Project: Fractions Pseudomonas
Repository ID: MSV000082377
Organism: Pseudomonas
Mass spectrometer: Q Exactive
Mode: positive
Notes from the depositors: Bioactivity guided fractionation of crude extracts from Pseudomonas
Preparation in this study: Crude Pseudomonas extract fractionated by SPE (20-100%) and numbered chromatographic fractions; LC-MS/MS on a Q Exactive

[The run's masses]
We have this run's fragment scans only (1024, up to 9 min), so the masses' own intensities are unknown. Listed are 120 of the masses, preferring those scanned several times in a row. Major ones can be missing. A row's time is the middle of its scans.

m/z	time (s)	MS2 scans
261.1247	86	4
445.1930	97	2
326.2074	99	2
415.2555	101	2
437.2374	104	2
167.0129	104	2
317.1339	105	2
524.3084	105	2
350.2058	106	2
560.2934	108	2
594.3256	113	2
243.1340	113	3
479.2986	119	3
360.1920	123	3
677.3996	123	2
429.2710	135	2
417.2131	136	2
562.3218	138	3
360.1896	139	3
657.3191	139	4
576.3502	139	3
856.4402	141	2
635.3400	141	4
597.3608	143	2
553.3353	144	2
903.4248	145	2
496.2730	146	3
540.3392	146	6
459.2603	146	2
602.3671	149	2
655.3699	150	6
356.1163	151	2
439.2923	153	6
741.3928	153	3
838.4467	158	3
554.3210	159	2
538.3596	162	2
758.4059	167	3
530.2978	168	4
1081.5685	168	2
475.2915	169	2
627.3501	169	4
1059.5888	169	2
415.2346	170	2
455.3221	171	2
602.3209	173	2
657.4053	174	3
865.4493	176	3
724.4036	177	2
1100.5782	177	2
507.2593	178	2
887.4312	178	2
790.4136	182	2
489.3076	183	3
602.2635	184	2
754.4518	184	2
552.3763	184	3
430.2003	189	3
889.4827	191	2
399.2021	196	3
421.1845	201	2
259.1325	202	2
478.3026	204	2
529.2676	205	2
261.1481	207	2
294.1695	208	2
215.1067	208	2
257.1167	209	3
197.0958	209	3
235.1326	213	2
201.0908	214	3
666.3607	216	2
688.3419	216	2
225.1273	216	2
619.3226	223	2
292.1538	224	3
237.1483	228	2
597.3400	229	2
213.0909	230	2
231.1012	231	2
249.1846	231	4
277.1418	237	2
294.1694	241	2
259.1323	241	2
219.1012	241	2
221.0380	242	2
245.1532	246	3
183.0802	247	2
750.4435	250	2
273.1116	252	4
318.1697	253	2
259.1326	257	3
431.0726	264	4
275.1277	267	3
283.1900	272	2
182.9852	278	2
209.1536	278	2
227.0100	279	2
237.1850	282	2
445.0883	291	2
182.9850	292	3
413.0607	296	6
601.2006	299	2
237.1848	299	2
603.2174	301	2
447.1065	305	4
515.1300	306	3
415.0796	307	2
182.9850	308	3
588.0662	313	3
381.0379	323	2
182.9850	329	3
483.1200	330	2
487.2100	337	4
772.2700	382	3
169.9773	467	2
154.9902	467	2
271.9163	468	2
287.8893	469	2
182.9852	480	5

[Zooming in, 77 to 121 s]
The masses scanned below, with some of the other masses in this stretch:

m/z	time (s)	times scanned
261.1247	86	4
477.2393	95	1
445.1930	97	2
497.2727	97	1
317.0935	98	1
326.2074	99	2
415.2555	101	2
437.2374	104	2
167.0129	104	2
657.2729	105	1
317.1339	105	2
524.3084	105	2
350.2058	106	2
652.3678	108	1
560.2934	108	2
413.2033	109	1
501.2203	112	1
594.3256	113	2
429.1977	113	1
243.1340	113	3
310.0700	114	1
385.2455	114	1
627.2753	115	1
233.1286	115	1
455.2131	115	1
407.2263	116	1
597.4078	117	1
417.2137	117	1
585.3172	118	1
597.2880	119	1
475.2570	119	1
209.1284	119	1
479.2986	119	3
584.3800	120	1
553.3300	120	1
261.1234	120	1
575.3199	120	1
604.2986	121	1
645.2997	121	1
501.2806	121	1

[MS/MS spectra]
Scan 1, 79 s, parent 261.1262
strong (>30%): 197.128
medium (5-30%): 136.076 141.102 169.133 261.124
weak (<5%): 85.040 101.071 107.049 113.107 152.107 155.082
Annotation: C11H21N2O3S+; most likely C11H20N2O3S as [M+H]+. No structure assigned.

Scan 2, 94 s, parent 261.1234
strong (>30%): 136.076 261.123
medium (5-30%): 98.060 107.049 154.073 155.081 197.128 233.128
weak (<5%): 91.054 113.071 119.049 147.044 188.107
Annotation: C14H16N2O3, [M+H]+: cyclo(tyrosyl-prolyl) or an isomer (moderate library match). O=C1C(Cc2ccc(O)cc2)N=C(O)C2CCCN12

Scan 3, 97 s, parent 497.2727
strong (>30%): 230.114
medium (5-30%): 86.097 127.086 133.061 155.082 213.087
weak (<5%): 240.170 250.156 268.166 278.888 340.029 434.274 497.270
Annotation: Tentatively CCC(C)C(NC(=O)C1CCCN1C(=O)CN)C(=O)N1CCCC1C(=O)NC(CC(N)=O)C(=O)O or a related isomer (C22H36N6O7, [M+H]+). Likely class: Polypeptides.

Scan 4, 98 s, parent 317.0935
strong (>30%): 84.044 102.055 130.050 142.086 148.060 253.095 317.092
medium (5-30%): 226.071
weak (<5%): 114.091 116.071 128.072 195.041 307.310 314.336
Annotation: Fragments with one fitting formula: 102.055 C4H8NO2+, 84.044 C4H6NO+.

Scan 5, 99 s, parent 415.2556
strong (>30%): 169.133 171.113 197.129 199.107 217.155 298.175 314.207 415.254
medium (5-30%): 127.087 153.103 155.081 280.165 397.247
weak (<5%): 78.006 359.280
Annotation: C19H35N4O6+; most likely C19H34N4O6 as [M+H]+. No structure assigned. Likely class: Polypeptides.
Possible structures for C19H34N4O6 [M+H]+ (probability): CC(C)C(NC(=O)C(NC(=O)C1CCCN1C(=O)C(N)C(C)O)C(C)C)C(=O)O (in silico): 18%; something else: 82%

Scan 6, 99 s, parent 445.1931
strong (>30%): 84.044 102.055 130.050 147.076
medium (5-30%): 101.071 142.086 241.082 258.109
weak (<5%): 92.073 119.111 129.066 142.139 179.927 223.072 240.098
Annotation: Likely magnesium adduct ion: MgC16H36NO9Cl+.

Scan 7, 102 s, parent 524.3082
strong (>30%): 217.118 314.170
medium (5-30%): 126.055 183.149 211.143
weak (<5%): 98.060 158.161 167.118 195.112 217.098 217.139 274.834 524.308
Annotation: C25H42N5O7+; most likely C25H41N5O7 as [M+H]+. No structure assigned.
Possible structures for C25H41N5O7 [M+H]+ (probability): CCC(C)C(NC(=O)C1CCCN1)C(=O)N1CCCC1C(=O)N1CCCC1C(=O)NC(C(=O)O)C(C)O (in silico): 16%; CC(C)CC(NC(=O)C1CCCN1)C(=O)N1CCCC1C(=O)N1CCCC1C(=O)NC(C(=O)O)C(C)O (in silico): 8%; something else: 76%

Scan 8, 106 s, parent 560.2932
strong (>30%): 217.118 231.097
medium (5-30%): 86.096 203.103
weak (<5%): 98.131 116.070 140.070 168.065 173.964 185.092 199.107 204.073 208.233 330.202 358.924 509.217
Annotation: Composition C24H42N5O10+; not identified further. Likely class: Polypeptides.

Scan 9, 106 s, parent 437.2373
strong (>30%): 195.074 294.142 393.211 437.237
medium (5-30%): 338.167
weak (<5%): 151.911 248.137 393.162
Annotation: Comes out with scan 5, and together they fit one molecule, C19H34N4O6, as [M+H]+ there and [M+Na]+ here. That would make the ion C19H34N4NaO6+.
Possible structures for C19H34N4O6 [M+Na]+ (probability): CC(C)C(NC(=O)C(NC(=O)C1CCCN1C(=O)C(N)C(C)O)C(C)C)C(=O)O (in silico): 12%; CC(C)C(N)C(=O)N1CCCC1C(=O)NC(C(=O)NC(C(=O)O)C(C)C)C(C)O (in silico): 4%; something else: 84%

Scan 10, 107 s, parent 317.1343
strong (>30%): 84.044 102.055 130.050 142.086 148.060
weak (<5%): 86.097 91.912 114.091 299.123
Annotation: C13H21N2O7+; most likely C13H20N2O7 as [M+H]+. No structure assigned. Likely class: Carboxylic acids and derivatives.
Possible structures for C13H20N2O7 [M+H]+ (probability): CC(=O)C(=O)NC(C(=O)NC(CCC(=O)O)C(=O)O)C(C)C (in silico): 12%; something else: 88%

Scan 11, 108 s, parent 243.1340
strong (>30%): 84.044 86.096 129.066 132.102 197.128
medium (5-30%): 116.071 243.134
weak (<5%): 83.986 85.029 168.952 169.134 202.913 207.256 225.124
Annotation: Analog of Pyroglutamylvaline (CC(C)C(NC(=O)C1CCC(=O)N1)C(=O)O); mass difference +14.0157, +CH2. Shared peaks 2, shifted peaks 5. That gives C11H18N2O4 ([M+H]+). Probably one more CH2 (methylated form or homolog); the site is not known. The formula is firmer than the structure.

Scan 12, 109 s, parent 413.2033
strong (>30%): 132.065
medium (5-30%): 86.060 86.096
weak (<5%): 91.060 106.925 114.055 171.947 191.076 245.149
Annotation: C18H29N4O7+; most likely C18H28N4O7 as [M+H]+. No structure assigned.

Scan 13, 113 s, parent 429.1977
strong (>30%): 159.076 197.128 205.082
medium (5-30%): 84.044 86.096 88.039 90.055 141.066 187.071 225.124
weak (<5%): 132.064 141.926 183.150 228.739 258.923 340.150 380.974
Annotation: C18H29N4O8+; most likely C18H28N4O8 as [M+H]+. No structure assigned.

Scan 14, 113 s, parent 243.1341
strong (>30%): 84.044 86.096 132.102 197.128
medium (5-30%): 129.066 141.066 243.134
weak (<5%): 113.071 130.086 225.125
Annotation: C11H19N2O4+; most likely C11H18N2O4 as [M+H]+. No structure assigned.
Possible structures for C11H18N2O4 [M+H]+ (probability): 3-(5-butan-2-yl-3,6-dioxopiperazin-2-yl)propanoic acid, CCC(C)C1NC(=O)C(CCC(=O)O)NC1=O: 7%; PyroglutamylIsoleucine, CCC(C)C(NC(=O)C1CCC(=O)N1)C(=O)O: 6%; Pyroglutamylleucine, CC(C)CC(NC(=O)C1CCC(=O)N1)C(=O)O: 5%; something else: 82%

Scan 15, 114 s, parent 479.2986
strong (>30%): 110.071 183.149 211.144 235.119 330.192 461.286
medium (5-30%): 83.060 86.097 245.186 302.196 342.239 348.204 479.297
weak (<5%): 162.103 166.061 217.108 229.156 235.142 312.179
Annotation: C23H39N6O5+; most likely C23H38N6O5 as [M+H]+. No structure assigned.

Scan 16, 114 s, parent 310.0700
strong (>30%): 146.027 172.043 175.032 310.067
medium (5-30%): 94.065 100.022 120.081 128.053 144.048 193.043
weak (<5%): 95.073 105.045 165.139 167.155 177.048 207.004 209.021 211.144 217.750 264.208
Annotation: Fragments with one fitting formula: 120.081 C8H10N+, 94.065 C6H8N+. Ranked ion formulas (unconfirmed): C9H16N3O7S+ 0.30.

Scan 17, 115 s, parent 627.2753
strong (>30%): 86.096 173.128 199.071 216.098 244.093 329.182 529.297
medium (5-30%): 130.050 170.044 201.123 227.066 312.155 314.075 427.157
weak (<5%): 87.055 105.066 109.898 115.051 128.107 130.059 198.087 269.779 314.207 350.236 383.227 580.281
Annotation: Mass differences fit H3PO4 to 529.297. C23H44N6O12P+; most likely C23H43N6O12P as [M+H]+. No structure assigned.

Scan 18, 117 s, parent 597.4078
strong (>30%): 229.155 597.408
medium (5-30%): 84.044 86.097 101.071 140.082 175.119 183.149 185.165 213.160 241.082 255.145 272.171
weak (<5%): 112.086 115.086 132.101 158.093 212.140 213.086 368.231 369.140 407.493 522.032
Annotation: Fragments with one fitting formula: 140.082 C6H10N3O+, 115.086 C5H11N2O+, 101.071 C4H9N2O+, 86.097 C5H12N+, 84.044 C4H6NO+.

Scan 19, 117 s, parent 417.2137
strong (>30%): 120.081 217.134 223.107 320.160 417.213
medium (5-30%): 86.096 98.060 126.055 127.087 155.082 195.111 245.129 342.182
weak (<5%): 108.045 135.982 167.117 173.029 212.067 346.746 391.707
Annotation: C21H29N4O5+; most likely C21H28N4O5 as [M+H]+. No structure assigned.
Possible structures for C21H28N4O5 [M+H]+ (probability): O=C(O)CNC(=O)C(Cc1ccccc1)NC(=O)C1CCCN1C(=O)C1CCCN1 (in silico): 16%; something else: 84%

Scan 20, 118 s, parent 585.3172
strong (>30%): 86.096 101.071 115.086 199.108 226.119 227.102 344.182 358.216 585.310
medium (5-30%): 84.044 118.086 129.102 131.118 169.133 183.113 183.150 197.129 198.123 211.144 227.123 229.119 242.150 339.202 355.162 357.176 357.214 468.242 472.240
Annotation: Fragments with one fitting formula: 118.086 C5H12NO2+, 115.086 C5H11N2O+, 101.071 C4H9N2O+, 86.096 C5H12N+, 84.044 C4H6NO+. Ranked ion formulas (unconfirmed): C32H45N2O8+ 0.24.

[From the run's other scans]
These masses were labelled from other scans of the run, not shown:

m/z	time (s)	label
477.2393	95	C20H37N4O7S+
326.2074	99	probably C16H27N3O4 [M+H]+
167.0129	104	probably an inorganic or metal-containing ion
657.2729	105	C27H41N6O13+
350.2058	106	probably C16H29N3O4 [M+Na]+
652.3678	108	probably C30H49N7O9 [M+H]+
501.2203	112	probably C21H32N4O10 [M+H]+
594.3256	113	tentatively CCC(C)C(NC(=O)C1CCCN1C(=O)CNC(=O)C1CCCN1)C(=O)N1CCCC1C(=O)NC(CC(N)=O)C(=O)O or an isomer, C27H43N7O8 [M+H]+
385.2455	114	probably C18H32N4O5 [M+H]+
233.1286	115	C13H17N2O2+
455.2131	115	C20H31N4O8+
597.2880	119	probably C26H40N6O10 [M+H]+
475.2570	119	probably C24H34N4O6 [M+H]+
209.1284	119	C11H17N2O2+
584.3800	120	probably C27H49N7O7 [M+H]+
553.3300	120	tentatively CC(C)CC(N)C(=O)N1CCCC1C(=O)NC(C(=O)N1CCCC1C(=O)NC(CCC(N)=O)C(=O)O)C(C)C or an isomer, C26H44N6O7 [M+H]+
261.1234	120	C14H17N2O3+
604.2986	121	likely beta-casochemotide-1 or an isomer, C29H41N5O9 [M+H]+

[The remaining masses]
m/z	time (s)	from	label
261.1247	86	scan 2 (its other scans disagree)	tentatively cyclo(tyrosyl-prolyl) or an isomer, C14H16N2O3 [M+H]+
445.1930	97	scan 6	probably a magnesium adduct ion
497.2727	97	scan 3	tentatively CCC(C)C(NC(=O)C1CCCN1C(=O)CN)C(=O)N1CCCC1C(=O)NC(CC(N)=O)C(=O)O or an isomer, C22H36N6O7 [M+H]+
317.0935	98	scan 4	unassigned
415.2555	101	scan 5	probably C19H34N4O6 [M+H]+
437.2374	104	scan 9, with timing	probably [M+Na]+ of the molecule that gives 415.2555 (C19H34N4O6)
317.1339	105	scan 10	probably C13H20N2O7 [M+H]+
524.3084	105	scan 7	probably C25H41N5O7 [M+H]+
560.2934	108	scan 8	C24H42N5O10+
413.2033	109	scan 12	probably C18H28N4O7 [M+H]+
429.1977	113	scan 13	probably C18H28N4O8 [M+H]+
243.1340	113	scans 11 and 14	probably C11H18N2O4 [M+H]+
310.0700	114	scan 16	unassigned
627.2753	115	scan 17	probably C23H43N6O12P [M+H]+
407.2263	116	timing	probably [M+Na]+ of the molecule that gives 385.2455 (C18H32N4O5)
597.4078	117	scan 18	unassigned
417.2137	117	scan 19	probably C21H28N4O5 [M+H]+
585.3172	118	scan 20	unassigned
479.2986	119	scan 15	probably C23H38N6O5 [M+H]+
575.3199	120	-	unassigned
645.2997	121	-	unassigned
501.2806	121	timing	probably [M+Na]+ of the molecule that gives 479.2986 (C23H38N6O5)

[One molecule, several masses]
- At 101 s, 2 masses probably come from one molecule, C19H34N4O6: 415.2555 [M+H]+ and 437.2374 [M+Na]+.
- At 114 s, 2 masses probably come from one molecule, C18H32N4O5: 385.2455 [M+H]+ and 407.2263 [M+Na]+.
- At 119 s, 2 masses probably come from one molecule, C23H38N6O5: 479.2986 [M+H]+ and 501.2806 [M+Na]+.